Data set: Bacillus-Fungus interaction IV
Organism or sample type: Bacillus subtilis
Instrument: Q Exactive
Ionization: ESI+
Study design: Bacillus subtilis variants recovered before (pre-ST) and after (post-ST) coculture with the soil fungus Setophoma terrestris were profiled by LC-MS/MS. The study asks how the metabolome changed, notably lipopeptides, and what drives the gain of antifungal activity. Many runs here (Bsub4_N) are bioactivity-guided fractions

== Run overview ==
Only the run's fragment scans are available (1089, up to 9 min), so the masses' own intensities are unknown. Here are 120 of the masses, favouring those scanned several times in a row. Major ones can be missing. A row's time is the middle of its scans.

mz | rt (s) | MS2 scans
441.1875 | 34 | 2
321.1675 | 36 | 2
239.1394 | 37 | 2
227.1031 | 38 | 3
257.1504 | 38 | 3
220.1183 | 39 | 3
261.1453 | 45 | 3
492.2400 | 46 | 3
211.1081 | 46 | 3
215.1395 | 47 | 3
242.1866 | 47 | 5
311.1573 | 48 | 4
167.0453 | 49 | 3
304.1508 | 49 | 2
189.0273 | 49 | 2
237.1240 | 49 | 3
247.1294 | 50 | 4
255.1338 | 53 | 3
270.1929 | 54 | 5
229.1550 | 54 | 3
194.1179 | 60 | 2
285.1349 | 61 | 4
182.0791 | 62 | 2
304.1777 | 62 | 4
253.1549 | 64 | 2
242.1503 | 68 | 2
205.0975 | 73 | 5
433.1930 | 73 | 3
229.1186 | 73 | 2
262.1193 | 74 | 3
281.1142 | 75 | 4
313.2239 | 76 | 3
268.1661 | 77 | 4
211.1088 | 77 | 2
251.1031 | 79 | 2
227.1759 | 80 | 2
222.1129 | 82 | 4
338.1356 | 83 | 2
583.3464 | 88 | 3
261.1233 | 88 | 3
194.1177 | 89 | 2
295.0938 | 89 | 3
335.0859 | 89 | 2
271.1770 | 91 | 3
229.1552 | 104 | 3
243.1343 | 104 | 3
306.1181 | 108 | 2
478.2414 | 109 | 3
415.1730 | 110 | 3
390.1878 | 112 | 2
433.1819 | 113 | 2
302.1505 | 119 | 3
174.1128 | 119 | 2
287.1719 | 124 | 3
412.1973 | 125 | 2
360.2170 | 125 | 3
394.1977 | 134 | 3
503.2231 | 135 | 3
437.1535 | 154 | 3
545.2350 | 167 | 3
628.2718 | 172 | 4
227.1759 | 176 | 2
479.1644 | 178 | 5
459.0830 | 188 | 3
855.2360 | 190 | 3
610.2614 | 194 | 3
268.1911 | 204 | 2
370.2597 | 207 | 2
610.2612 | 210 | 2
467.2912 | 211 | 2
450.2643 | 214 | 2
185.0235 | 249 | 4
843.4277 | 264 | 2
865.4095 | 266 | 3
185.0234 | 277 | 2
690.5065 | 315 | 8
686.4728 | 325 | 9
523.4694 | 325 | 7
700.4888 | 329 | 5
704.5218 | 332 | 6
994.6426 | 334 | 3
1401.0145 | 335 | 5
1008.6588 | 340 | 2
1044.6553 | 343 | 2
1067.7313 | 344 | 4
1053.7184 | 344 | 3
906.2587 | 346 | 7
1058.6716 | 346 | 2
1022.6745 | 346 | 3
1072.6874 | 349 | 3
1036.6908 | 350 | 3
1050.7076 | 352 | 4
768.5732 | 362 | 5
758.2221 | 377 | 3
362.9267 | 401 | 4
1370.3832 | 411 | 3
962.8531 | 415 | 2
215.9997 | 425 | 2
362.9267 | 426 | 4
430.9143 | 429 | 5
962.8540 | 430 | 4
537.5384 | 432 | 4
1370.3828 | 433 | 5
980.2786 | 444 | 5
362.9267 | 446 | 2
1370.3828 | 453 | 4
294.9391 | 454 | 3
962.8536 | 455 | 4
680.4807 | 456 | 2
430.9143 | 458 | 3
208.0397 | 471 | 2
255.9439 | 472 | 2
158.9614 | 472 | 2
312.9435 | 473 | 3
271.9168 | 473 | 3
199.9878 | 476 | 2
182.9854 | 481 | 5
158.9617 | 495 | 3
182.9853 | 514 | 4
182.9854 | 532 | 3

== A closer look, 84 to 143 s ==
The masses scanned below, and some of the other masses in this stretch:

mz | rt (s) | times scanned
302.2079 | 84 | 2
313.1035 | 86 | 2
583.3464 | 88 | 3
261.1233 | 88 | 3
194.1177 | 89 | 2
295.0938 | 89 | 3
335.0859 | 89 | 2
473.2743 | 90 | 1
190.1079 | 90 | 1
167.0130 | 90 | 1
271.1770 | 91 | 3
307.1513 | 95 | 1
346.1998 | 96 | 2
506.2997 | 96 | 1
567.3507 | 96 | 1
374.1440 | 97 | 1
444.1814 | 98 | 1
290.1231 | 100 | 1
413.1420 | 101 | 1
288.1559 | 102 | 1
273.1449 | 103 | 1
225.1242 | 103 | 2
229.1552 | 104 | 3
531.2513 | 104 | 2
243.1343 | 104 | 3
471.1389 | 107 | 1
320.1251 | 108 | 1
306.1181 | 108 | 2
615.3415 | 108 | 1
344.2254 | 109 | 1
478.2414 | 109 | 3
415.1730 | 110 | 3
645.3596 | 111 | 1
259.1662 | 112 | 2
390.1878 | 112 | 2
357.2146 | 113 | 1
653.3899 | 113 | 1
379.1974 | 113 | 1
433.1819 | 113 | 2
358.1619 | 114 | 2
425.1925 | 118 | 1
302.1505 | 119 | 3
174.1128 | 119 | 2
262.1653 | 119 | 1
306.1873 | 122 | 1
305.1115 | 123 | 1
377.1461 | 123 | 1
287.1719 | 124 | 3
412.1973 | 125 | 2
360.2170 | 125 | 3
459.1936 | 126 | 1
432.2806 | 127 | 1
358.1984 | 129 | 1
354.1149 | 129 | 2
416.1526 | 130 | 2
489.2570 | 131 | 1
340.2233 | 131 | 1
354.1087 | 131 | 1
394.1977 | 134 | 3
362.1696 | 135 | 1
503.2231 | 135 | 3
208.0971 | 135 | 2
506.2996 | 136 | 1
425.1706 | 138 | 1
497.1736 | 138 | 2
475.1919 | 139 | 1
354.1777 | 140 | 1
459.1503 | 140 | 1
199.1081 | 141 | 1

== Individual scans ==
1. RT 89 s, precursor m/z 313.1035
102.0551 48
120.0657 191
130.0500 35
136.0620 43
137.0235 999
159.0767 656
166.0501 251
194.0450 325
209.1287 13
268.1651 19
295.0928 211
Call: Tentatively CC(O)C(NC(=O)CNC(=O)c1cccc(O)c1O)C(=O)O or a related isomer (C13H16N2O7, [M+H]+). Estimated probability 0.60. Class: Carboxylic acids and derivatives.
Fragment ions:
m/z 102.0551 C4H8NO2+
m/z 120.0657 C4H10NO3+ loss of C9H7NO4
m/z 137.0235 C7H5O3+ loss of C6H12N2O4
m/z 159.0767 C6H11N2O3+ loss of C7H6O4
m/z 166.0501 C8H8NO3+ loss of C5H9NO4
m/z 194.0450 C9H8NO4+ loss of C4H9NO3
m/z 295.0928 C13H15N2O6+ loss of H2O

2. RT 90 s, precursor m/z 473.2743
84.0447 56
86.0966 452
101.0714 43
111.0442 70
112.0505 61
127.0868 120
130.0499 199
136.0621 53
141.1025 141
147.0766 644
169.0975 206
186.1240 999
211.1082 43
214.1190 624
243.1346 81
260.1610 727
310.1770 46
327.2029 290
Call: Best ion formula, uncertain: C20H37N6O7+. This ion alone may not settle the call. Estimated probability 0.59.
Fragment ions:
m/z 84.0447 C4H6NO+
m/z 86.0966 C5H12N+
m/z 101.0714 C4H9N2O+
m/z 111.0442 C6H7O2+
m/z 112.0505 C4H6N3O+
m/z 127.0868 C6H11N2O+
m/z 130.0499 C5H8NO3+
m/z 136.0621 C5H6N5+
m/z 141.1025 C7H13N2O+
m/z 147.0766 C5H11N2O3+
m/z 169.0975 C8H13N2O2+
m/z 186.1240 C8H16N3O2+
m/z 211.1082 C10H15N2O3+
m/z 214.1190 C9H16N3O3+
m/z 260.1610 C11H22N3O4+
m/z 310.1770 C15H24N3O4+ loss of C5H13N3O3
m/z 327.2029 C15H27N4O4+ loss of C5H10N2O3

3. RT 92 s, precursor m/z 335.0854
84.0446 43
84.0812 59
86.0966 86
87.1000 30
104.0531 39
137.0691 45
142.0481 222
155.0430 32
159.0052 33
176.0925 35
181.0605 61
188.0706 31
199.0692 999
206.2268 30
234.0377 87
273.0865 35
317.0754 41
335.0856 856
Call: Comes out with scan 1, and the two masses fit one molecule, C13H16N2O7, as [M+H]+ there and [M+Na]+ here. Tentatively CC(O)C(NC(=O)CNC(=O)c1cccc(O)c1O)C(=O)O or a related isomer (C13H16N2O7, [M+Na]+). Estimated probability 0.52. Class: Carboxylic acids and derivatives.
Fragment ions:
m/z 84.0446 C4H6NO+
m/z 84.0812 C5H10N+
m/z 86.0966 C5H12N+
m/z 137.0691 C5H10N2NaO+ loss of C8H6O6
m/z 142.0481 C4H9NNaO3+ loss of C9H7NO4
m/z 181.0605 C8H9N2O3+ loss of C5H7NaO4
m/z 199.0692 C6H12N2NaO4+ loss of C7H4O3
m/z 234.0377 C9H9NNaO5+ loss of C4H7NO2
m/z 317.0754 C13H14N2NaO6+ loss of H2O
m/z 335.0856 precursor
Chance of each structure for C13H16N2O7 [M+Na]+:
CC(O)C(NC(=O)CNC(=O)c1cccc(O)c1O)C(=O)O (40%)
none of these (60%)

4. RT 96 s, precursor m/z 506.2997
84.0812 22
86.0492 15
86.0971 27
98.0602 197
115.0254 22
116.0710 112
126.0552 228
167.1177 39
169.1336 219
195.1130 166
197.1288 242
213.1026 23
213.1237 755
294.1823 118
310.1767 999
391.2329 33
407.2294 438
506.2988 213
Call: C25H40N5O6+; most likely C25H39N5O6 as [M+H]+. No structure assigned. Estimated probability 0.97. Class: Polypeptides.
Fragment ions:
m/z 98.0602 C5H8NO+
m/z 116.0710 C5H10NO2+
m/z 126.0552 C6H8NO2+
m/z 169.1336 C9H17N2O+
m/z 195.1130 C10H15N2O2+
m/z 197.1288 C10H17N2O2+
m/z 213.1237 C10H17N2O3+
m/z 294.1823 C15H24N3O3+
m/z 310.1767 C15H24N3O4+ loss of C10H16N2O2
m/z 407.2294 C20H31N4O5+ loss of C5H9NO
m/z 506.2988 precursor
Chance of each structure for C25H39N5O6 [M+H]+:
CC(C)C(N)C(=O)N1CCCC1C(=O)N1CCCC1C(=O)N1CCCC1C(=O)N1CCCC1C(=O)O (in silico) (20%)
none of these (80%)

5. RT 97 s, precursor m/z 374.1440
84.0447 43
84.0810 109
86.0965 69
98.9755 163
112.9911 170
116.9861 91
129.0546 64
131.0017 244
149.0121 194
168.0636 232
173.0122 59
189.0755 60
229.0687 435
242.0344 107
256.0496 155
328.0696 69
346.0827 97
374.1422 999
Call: By mass alone: 129.0546 C6H9O3+, 86.0965 C5H12N+, 84.0810 C5H10N+, 84.0447 C4H6NO+. Commonly read as 86.0965 (leucine or isoleucine immonium), 84.0810 (lysine or pipecolate immonium), though other structures fit. No formula scored well. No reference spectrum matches.

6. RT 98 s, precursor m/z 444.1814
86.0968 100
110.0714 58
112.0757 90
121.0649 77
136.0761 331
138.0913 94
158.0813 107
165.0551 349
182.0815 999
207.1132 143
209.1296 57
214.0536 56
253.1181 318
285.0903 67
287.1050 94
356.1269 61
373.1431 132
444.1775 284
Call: By mass alone: 158.0813 C7H12NO3+, 138.0913 C8H12NO+, 136.0761 C8H10NO+, 121.0649 C8H9O+, 112.0757 C6H10NO+, 110.0714 C5H8N3+, 86.0968 C5H12N+. Commonly read as 136.0761 (tyrosine immonium), though other structures fit. Tentative formulas, best first: C19H30N3O7S+, score 0.19. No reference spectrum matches.

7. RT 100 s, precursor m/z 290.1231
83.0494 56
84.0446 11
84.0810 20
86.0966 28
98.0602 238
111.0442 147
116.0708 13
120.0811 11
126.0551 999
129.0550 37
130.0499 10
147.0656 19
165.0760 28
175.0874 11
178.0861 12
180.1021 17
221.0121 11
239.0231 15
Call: Best ion formula, uncertain: C12H20NO7+. Estimated probability 0.80.
Fragment ions:
m/z 83.0494 C5H7O+
m/z 98.0602 C5H8NO+ loss of C7H12O6
m/z 111.0442 C6H7O2+ loss of C6H13NO5
m/z 126.0551 C6H8NO2+ loss of C6H12O5

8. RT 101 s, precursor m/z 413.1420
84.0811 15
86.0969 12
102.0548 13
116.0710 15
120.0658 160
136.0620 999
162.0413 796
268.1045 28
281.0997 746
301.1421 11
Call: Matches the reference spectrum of N6-Threonylcarbamoyladenosine. Formula C15H20N6O8, ion [M+H]+, structure CC(O)C(NC(=O)Nc1ncnc2c1ncn2C1OC(CO)C(O)C1O)C(=O)O. Belongs to Nucleosides, nucleotides, and analogues / Purine nucleosides.
Fragment ions:
m/z 102.0548 C4H8NO2+
m/z 120.0658 C4H10NO3+
m/z 136.0620 C5H6N5+ protonated adenine
m/z 162.0413 C6H4N5O+
m/z 281.0997 C10H13N6O4+ loss of C5H8O4

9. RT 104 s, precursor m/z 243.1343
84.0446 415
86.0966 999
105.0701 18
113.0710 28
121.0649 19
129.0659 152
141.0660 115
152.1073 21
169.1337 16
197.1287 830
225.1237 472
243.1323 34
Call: The ion is C11H19N2O4+. Estimated probability 1.00. Class: Carboxylic acids and derivatives.
Fragment ions:
m/z 84.0446 C4H6NO+ loss of C7H13NO3
m/z 86.0966 C5H12N+ loss of C6H7NO4
m/z 129.0659 C5H9N2O2+ loss of C6H10O2
m/z 141.0660 C6H9N2O2+ loss of C5H10O2
m/z 197.1287 C10H17N2O2+ loss of CH2O2
m/z 225.1237 C11H17N2O3+ loss of H2O
m/z 243.1323 precursor

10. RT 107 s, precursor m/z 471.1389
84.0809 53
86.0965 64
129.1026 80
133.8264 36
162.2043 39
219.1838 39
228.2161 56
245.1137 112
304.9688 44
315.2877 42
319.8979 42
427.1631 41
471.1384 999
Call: Best ion formula, uncertain: C18H28KN2O10+. This ion alone may not settle the call. Estimated probability 0.75.
Fragment ions:
m/z 84.0809 C5H10N+
m/z 86.0965 C5H12N+
m/z 129.1026 C6H13N2O+
m/z 245.1137 C10H17N2O5+
m/z 471.1384 precursor

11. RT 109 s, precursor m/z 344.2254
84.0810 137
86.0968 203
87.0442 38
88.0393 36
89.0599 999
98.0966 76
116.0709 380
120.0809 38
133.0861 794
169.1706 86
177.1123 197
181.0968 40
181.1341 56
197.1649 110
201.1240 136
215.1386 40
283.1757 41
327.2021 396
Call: By mass alone: 133.0861 C6H13O3+, 116.0709 C5H10NO2+, 98.0966 C6H12N+, 89.0599 C4H9O2+, 86.0968 C5H12N+, 84.0810 C5H10N+. Commonly read as 133.0861 (polyethylene glycol unit), 89.0599 (polyethylene glycol unit), 86.0968 (leucine or isoleucine immonium), though other structures fit. No formula scored well. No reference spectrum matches.

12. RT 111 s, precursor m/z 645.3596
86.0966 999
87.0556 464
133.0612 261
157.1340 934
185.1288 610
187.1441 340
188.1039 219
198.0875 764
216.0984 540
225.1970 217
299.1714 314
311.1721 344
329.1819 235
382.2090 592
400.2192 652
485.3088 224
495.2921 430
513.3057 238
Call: C27H49N8O10+; most likely C27H48N8O10 as [M+H]+. No structure assigned. Estimated probability 0.90. Class: Carboxylic acids and derivatives.
Fragment ions:
m/z 86.0966 C5H12N+
m/z 87.0556 C3H7N2O+
m/z 133.0612 C4H9N2O3+
m/z 157.1340 C8H17N2O+
m/z 185.1288 C9H17N2O2+
m/z 187.1441 C9H19N2O2+
m/z 188.1039 C7H14N3O3+
m/z 198.0875 C8H12N3O3+
m/z 216.0984 C8H14N3O4+
m/z 225.1970 C13H25N2O+

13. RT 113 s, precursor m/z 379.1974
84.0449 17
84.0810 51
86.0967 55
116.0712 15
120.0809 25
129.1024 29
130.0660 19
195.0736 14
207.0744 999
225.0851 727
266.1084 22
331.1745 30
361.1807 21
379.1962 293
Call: Best ion formula, uncertain: C18H27N4O5+. This ion alone may not settle the call.

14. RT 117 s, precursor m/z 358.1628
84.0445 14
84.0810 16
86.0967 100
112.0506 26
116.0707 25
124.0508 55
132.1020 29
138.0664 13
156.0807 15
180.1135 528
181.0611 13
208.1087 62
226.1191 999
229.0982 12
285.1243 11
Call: C15H24N3O7+; most likely C15H23N3O7 as [M+H]+. No structure assigned. Estimated probability 0.96.
Fragment ions:
m/z 86.0967 C5H12N+
m/z 124.0508 C5H6N3O+
m/z 180.1135 C9H14N3O+ loss of C6H10O6
m/z 208.1087 C10H14N3O2+ loss of C5H10O5
m/z 226.1191 C10H16N3O3+ loss of C5H8O4

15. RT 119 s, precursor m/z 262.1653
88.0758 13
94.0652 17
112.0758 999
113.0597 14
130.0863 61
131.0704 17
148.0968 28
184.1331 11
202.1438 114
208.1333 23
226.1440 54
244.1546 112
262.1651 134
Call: C12H24NO5+; most likely C12H23NO5 as [M+H]+. No structure assigned. Estimated probability 0.93.
Fragment ions:
m/z 112.0758 C6H10NO+ loss of C6H14O4
m/z 130.0863 C6H12NO2+ loss of C6H12O3
m/z 202.1438 C10H20NO3+ loss of C2H4O2
m/z 226.1440 C12H20NO3+ loss of 2 H2O
m/z 244.1546 C12H22NO4+ loss of H2O
m/z 262.1651 precursor

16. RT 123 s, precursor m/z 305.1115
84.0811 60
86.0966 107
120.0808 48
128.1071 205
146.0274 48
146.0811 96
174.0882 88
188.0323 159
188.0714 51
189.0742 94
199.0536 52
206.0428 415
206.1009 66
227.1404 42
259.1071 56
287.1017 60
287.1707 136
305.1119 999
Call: C13H18N2NaO5+; most likely C13H18N2O5 as [M+Na]+. No structure assigned. Estimated probability 0.88. Class: Carboxylic acids and derivatives. A better scan would help confirm this.
Fragment ions:
m/z 84.0811 C5H10N+
m/z 86.0966 C5H12N+
m/z 120.0808 C8H10N+ loss of C5H8NNaO5
m/z 128.1071 C7H14NO+ loss of C6H4NNaO4
m/z 146.0811 C6H12NO3+ loss of C7H6NNaO2
m/z 174.0882 C9H13NNaO+ loss of C4H5NO4
m/z 188.0323 C8H7NNaO3+ loss of C5H11NO2
m/z 188.0714 C11H10NO2+
m/z 189.0742 C6H14NaO5+ loss of C7H4N2
m/z 206.0428 C8H9NNaO4+ loss of C5H9NO
m/z 287.1017 C13H16N2NaO4+ loss of H2O
m/z 305.1119 precursor
Chance of each structure for C13H18N2O5 [M+Na]+:
Cc1cc(O)cc(=O)n1CC(=O)NC(C(=O)O)C(C)C (14%)
none of these (86%)

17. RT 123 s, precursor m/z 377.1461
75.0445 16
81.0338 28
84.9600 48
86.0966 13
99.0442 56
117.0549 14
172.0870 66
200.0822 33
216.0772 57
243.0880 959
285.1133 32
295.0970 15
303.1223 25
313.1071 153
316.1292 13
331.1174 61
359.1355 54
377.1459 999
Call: Formula C17H20N4O6, ion [M+H]+. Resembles Riboflavin (Cc1cc2nc3c(=O)[nH]c(=O)nc-3n(CC(O)C(O)C(O)CO)c2cc1C) but not peak for peak; possibly an isomer. Class: Pteridines and derivatives.
Fragment ions:
m/z 75.0445 C3H7O2+
m/z 81.0338 C5H5O+
m/z 99.0442 C5H7O2+
m/z 117.0549 C5H9O3+
m/z 172.0870 C10H10N3+
m/z 200.0822 C11H10N3O+ loss of C6H11NO5
m/z 216.0772 C11H10N3O2+ loss of C6H11NO4
m/z 243.0880 C12H11N4O2+ loss of C5H10O4
m/z 359.1355 C17H19N4O5+ loss of H2O
m/z 377.1459 precursor

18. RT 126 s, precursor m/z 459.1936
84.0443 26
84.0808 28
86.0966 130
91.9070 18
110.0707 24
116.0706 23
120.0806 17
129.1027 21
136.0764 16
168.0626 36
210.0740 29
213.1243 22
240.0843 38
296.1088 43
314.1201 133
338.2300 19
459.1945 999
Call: By mass alone: 136.0764 C8H10NO+, 129.1027 C6H13N2O+, 120.0806 C8H10N+, 116.0706 C5H10NO2+, 110.0707 C5H8N3+, 86.0966 C5H12N+, 84.0808 C5H10N+, 84.0443 C4H6NO+. Commonly read as 110.0707 (histidine immonium), 86.0966 (leucine or isoleucine immonium), 84.0808 (lysine or pipecolate immonium), though other structures fit. No formula scored well. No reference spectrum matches.

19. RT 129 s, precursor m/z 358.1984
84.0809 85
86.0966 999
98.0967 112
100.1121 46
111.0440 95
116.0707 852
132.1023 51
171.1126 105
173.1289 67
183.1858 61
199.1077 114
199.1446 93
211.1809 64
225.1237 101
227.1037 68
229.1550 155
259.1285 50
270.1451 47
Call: C16H28N3O6+; most likely C16H27N3O6 as [M+H]+. No structure assigned. Estimated probability 1.00. Class: Carboxylic acids and derivatives.
Fragment ions:
m/z 84.0809 C5H10N+
m/z 86.0966 C5H12N+
m/z 98.0967 C6H12N+
m/z 100.1121 C6H14N+
m/z 111.0440 C6H7O2+
m/z 116.0707 C5H10NO2+
m/z 132.1023 C6H14NO2+
m/z 171.1126 C8H15N2O2+ loss of C8H13NO4
m/z 173.1289 C8H17N2O2+ loss of C8H11NO4
m/z 183.1858 C11H23N2+ loss of C5H5NO6
m/z 199.1077 C9H15N2O3+ loss of C7H13NO3
m/z 199.1446 C10H19N2O2+ loss of C6H9NO4
m/z 211.1809 C12H23N2O+ loss of C4H5NO5
m/z 225.1237 C11H17N2O3+ loss of C5H11NO3
m/z 227.1037 C10H15N2O4+ loss of C6H13NO2
m/z 229.1550 C11H21N2O3+ loss of C5H7NO3
m/z 259.1285 C11H19N2O5+ loss of C5H9NO
m/z 270.1451 C12H20N3O4+ loss of C4H8O2

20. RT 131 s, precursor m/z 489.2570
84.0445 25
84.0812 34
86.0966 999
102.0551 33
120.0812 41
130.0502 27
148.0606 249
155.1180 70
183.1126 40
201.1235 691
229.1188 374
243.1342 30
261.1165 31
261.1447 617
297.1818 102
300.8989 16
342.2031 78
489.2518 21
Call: C21H37N4O9+; most likely C21H36N4O9 as [M+H]+. No structure assigned. Estimated probability 0.99. Class: Polypeptides.
Fragment ions:
m/z 86.0966 C5H12N+
m/z 120.0812 C8H10N+
m/z 148.0606 C5H10NO4+
m/z 155.1180 C8H15N2O+
m/z 183.1126 C9H15N2O2+
m/z 201.1235 C9H17N2O3+
m/z 229.1188 C10H17N2O4+
m/z 261.1447 C11H21N2O5+
m/z 297.1818 C15H25N2O4+ loss of C6H12N2O5
m/z 342.2031 C16H28N3O5+ loss of C5H9NO4
m/z 489.2518 precursor

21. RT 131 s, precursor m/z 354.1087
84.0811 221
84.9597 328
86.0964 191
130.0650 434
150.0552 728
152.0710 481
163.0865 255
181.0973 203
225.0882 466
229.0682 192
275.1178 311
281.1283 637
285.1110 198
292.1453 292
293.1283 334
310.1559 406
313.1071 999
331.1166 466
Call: Likely metal adduct ion. Estimated probability 0.51.

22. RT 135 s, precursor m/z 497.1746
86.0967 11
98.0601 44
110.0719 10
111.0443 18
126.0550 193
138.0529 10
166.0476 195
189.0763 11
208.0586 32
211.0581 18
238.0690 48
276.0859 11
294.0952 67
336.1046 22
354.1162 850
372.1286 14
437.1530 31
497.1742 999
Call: C20H30N2NaO11+; most likely C20H30N2O11 as [M+Na]+. No structure assigned. Estimated probability 0.83.
Fragment ions:
m/z 98.0601 C5H8NO+
m/z 126.0550 C6H8NO2+
m/z 166.0476 C6H9NNaO3+
m/z 238.0690 C9H13NNaO5+
m/z 294.0952 C12H17NNaO6+
m/z 354.1162 C14H21NNaO8+ loss of C6H9NO3
m/z 497.1742 precursor

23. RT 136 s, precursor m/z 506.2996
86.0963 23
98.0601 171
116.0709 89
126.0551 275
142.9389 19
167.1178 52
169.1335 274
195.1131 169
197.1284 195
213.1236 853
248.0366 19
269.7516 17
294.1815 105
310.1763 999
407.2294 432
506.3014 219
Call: C25H40N5O6+; most likely C25H39N5O6 as [M+H]+. No structure assigned. Estimated probability 0.97. Class: Polypeptides.
Fragment ions:
m/z 98.0601 C5H8NO+
m/z 116.0709 C5H10NO2+
m/z 126.0551 C6H8NO2+
m/z 167.1178 C9H15N2O+
m/z 169.1335 C9H17N2O+
m/z 195.1131 C10H15N2O2+
m/z 197.1284 C10H17N2O2+
m/z 213.1236 C10H17N2O3+
m/z 294.1815 C15H24N3O3+
m/z 310.1763 C15H24N3O4+ loss of C10H16N2O2
m/z 407.2294 C20H31N4O5+ loss of C5H9NO
m/z 506.3014 precursor
Chance of each structure for C25H39N5O6 [M+H]+:
CC(C)C(N)C(=O)N1CCCC1C(=O)N1CCCC1C(=O)N1CCCC1C(=O)N1CCCC1C(=O)O (in silico) (20%)
none of these (80%)

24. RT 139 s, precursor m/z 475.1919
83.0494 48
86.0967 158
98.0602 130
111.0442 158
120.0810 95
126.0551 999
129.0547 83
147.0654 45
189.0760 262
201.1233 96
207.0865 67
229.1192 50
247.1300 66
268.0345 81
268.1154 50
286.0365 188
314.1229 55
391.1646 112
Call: Appears at about the same time as scan 22, and together they fit one molecule, C20H30N2O11, as [M+Na]+ there and [M+H]+ here. That would make the ion C20H31N2O11+.
Fragment ions:
m/z 83.0494 C5H7O+
m/z 86.0967 C5H12N+
m/z 98.0602 C5H8NO+
m/z 111.0442 C6H7O2+
m/z 120.0810 C8H10N+
m/z 126.0551 C6H8NO2+
m/z 129.0547 C6H9O3+
m/z 147.0654 C6H11O4+
m/z 189.0760 C8H13O5+
m/z 201.1233 C9H17N2O3+
m/z 207.0865 C8H15O6+
m/z 229.1192 C10H17N2O4+
m/z 247.1300 C10H19N2O5+
m/z 314.1229 C14H20NO7+ loss of C6H11NO4

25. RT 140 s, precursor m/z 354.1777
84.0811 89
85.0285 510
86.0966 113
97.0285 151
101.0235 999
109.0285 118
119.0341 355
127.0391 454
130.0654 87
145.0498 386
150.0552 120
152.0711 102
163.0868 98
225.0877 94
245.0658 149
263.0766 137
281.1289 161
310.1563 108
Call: C14H28NO9+; most likely C14H24O9 as [M+NH4]+. No structure assigned. Estimated probability 0.95.
Fragment ions:
m/z 85.0285 C4H5O2+
m/z 97.0285 C5H5O2+
m/z 101.0235 C4H5O3+
m/z 109.0285 C6H5O2+
m/z 119.0341 C4H7O4+
m/z 127.0391 C6H7O3+
m/z 145.0498 C6H9O4+
m/z 150.0552 C8H8NO2+
m/z 152.0711 C8H10NO2+

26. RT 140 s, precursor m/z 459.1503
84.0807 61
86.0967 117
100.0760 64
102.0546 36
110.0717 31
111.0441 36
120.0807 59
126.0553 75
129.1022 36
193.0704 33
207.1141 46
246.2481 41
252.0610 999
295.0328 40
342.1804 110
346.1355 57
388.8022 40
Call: By mass alone: 126.0553 C6H8NO2+, 120.0807 C8H10N+, 100.0760 C5H10NO+, 86.0967 C5H12N+, 84.0807 C5H10N+. No formula scored well. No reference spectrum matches.

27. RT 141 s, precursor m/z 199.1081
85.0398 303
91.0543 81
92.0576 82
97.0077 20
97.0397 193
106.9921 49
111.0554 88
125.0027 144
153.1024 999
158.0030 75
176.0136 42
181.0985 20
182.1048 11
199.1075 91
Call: C9H15N2O3+; most likely C9H14N2O3 as [M+H]+. No structure assigned. Estimated probability 0.94. Class: Carboxylic acids and derivatives.
Fragment ions:
m/z 85.0398 C3H5N2O+ loss of C6H10O2
m/z 91.0543 C7H7+ loss of C2H8N2O3
m/z 97.0397 C4H5N2O+ loss of C5H10O2
m/z 111.0554 C5H7N2O+ loss of C4H8O2
m/z 153.1024 C8H13N2O+ loss of CH2O2
m/z 199.1075 precursor
Chance of each structure for C9H14N2O3 [M+H]+:
2-[(2-isocyanoacetyl)amino]-4-methylpentanoic acid, [C-]#[N+]CC(=O)NC(CC(C)C)C(=O)O (25%)
4-methyl-2-(2-oxo-1H-imidazol-3-yl)pentanoic acid, CC(C)CC(C(=O)O)n1cc[nH]c1=O (7%)
none of these (68%)

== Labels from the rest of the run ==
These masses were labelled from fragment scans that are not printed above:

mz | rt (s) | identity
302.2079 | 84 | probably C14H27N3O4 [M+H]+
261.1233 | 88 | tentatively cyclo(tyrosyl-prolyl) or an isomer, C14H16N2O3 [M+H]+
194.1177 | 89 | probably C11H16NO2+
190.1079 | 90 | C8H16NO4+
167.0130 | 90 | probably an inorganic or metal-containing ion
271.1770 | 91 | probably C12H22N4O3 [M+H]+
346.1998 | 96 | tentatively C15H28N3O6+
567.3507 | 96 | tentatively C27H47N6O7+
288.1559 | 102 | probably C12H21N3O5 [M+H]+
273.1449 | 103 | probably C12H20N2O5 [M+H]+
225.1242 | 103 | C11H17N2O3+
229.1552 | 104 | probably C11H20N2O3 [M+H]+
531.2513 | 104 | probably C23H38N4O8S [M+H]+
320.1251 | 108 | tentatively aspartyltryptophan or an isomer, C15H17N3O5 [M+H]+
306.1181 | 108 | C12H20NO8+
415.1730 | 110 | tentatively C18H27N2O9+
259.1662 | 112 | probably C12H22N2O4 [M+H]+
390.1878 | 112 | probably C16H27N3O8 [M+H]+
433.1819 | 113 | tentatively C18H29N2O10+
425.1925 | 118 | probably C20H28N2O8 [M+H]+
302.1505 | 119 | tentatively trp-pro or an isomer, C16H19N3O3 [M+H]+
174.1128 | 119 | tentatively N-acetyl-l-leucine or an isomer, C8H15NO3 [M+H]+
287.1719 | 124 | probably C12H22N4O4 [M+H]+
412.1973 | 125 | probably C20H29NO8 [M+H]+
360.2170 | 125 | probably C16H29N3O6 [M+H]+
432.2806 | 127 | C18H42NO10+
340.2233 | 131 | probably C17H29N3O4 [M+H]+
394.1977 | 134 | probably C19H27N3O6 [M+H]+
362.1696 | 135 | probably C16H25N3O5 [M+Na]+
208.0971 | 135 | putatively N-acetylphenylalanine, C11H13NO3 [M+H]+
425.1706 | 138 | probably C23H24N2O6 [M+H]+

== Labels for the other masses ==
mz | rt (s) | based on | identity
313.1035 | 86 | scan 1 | tentatively CC(O)C(NC(=O)CNC(=O)c1cccc(O)c1O)C(=O)O or an isomer, C13H16N2O7 [M+H]+
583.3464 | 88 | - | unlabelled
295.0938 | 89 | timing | probably [M+H-H2O]+ of the molecule that gives 313.1035 (tentatively CC(O)C(NC(=O)CNC(=O)c1cccc(O)c1O)C(=O)O or an isomer)
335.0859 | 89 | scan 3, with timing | probably [M+Na]+ of the molecule that gives 313.1035 (tentatively CC(O)C(NC(=O)CNC(=O)c1cccc(O)c1O)C(=O)O or an isomer)
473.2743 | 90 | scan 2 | tentatively C20H37N6O7+
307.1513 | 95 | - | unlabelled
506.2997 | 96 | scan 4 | probably C25H39N5O6 [M+H]+
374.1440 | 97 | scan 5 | unlabelled
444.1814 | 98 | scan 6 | unlabelled
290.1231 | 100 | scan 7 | tentatively C12H20NO7+
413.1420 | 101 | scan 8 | putatively N6-Threonylcarbamoyladenosine, C15H20N6O8 [M+H]+
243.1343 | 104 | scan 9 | C11H19N2O4+
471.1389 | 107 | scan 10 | tentatively C18H28KN2O10+
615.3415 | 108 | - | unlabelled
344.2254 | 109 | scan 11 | unlabelled
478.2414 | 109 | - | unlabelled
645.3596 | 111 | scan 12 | probably C27H48N8O10 [M+H]+
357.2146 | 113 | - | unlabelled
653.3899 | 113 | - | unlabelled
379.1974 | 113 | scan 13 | tentatively C18H27N4O5+
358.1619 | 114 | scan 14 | probably C15H23N3O7 [M+H]+
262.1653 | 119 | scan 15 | probably C12H23NO5 [M+H]+
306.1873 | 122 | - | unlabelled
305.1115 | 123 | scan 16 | probably C13H18N2O5 [M+Na]+
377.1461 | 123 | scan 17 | tentatively Riboflavin or an isomer, C17H20N4O6 [M+H]+
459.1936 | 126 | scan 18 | unlabelled
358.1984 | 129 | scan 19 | probably C16H27N3O6 [M+H]+
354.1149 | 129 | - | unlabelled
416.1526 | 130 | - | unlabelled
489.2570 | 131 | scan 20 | probably C21H36N4O9 [M+H]+
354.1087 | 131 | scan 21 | probably a metal adduct ion
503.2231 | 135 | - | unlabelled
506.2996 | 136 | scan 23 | probably C25H39N5O6 [M+H]+
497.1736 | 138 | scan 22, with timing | probably [M+Na]+ of the molecule that gives 475.1919 (C20H30N2O11)
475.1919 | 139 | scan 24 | probably C20H30N2O11 [M+H]+
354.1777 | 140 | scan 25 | probably C14H24O9 [M+NH4]+
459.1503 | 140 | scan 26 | unlabelled
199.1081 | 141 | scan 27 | probably C9H14N2O3 [M+H]+

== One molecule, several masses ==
- At 86 s, 3 masses probably come from one molecule, tentatively CC(O)C(NC(=O)CNC(=O)c1cccc(O)c1O)C(=O)O or an isomer (C13H16N2O7): 313.1035 [M+H]+, 335.0859 [M+Na]+ and 295.0938 [M+H-H2O]+.
- At 139 s, 2 masses probably come from one molecule, C20H30N2O11: 475.1919 [M+H]+ and 497.1736 [M+Na]+.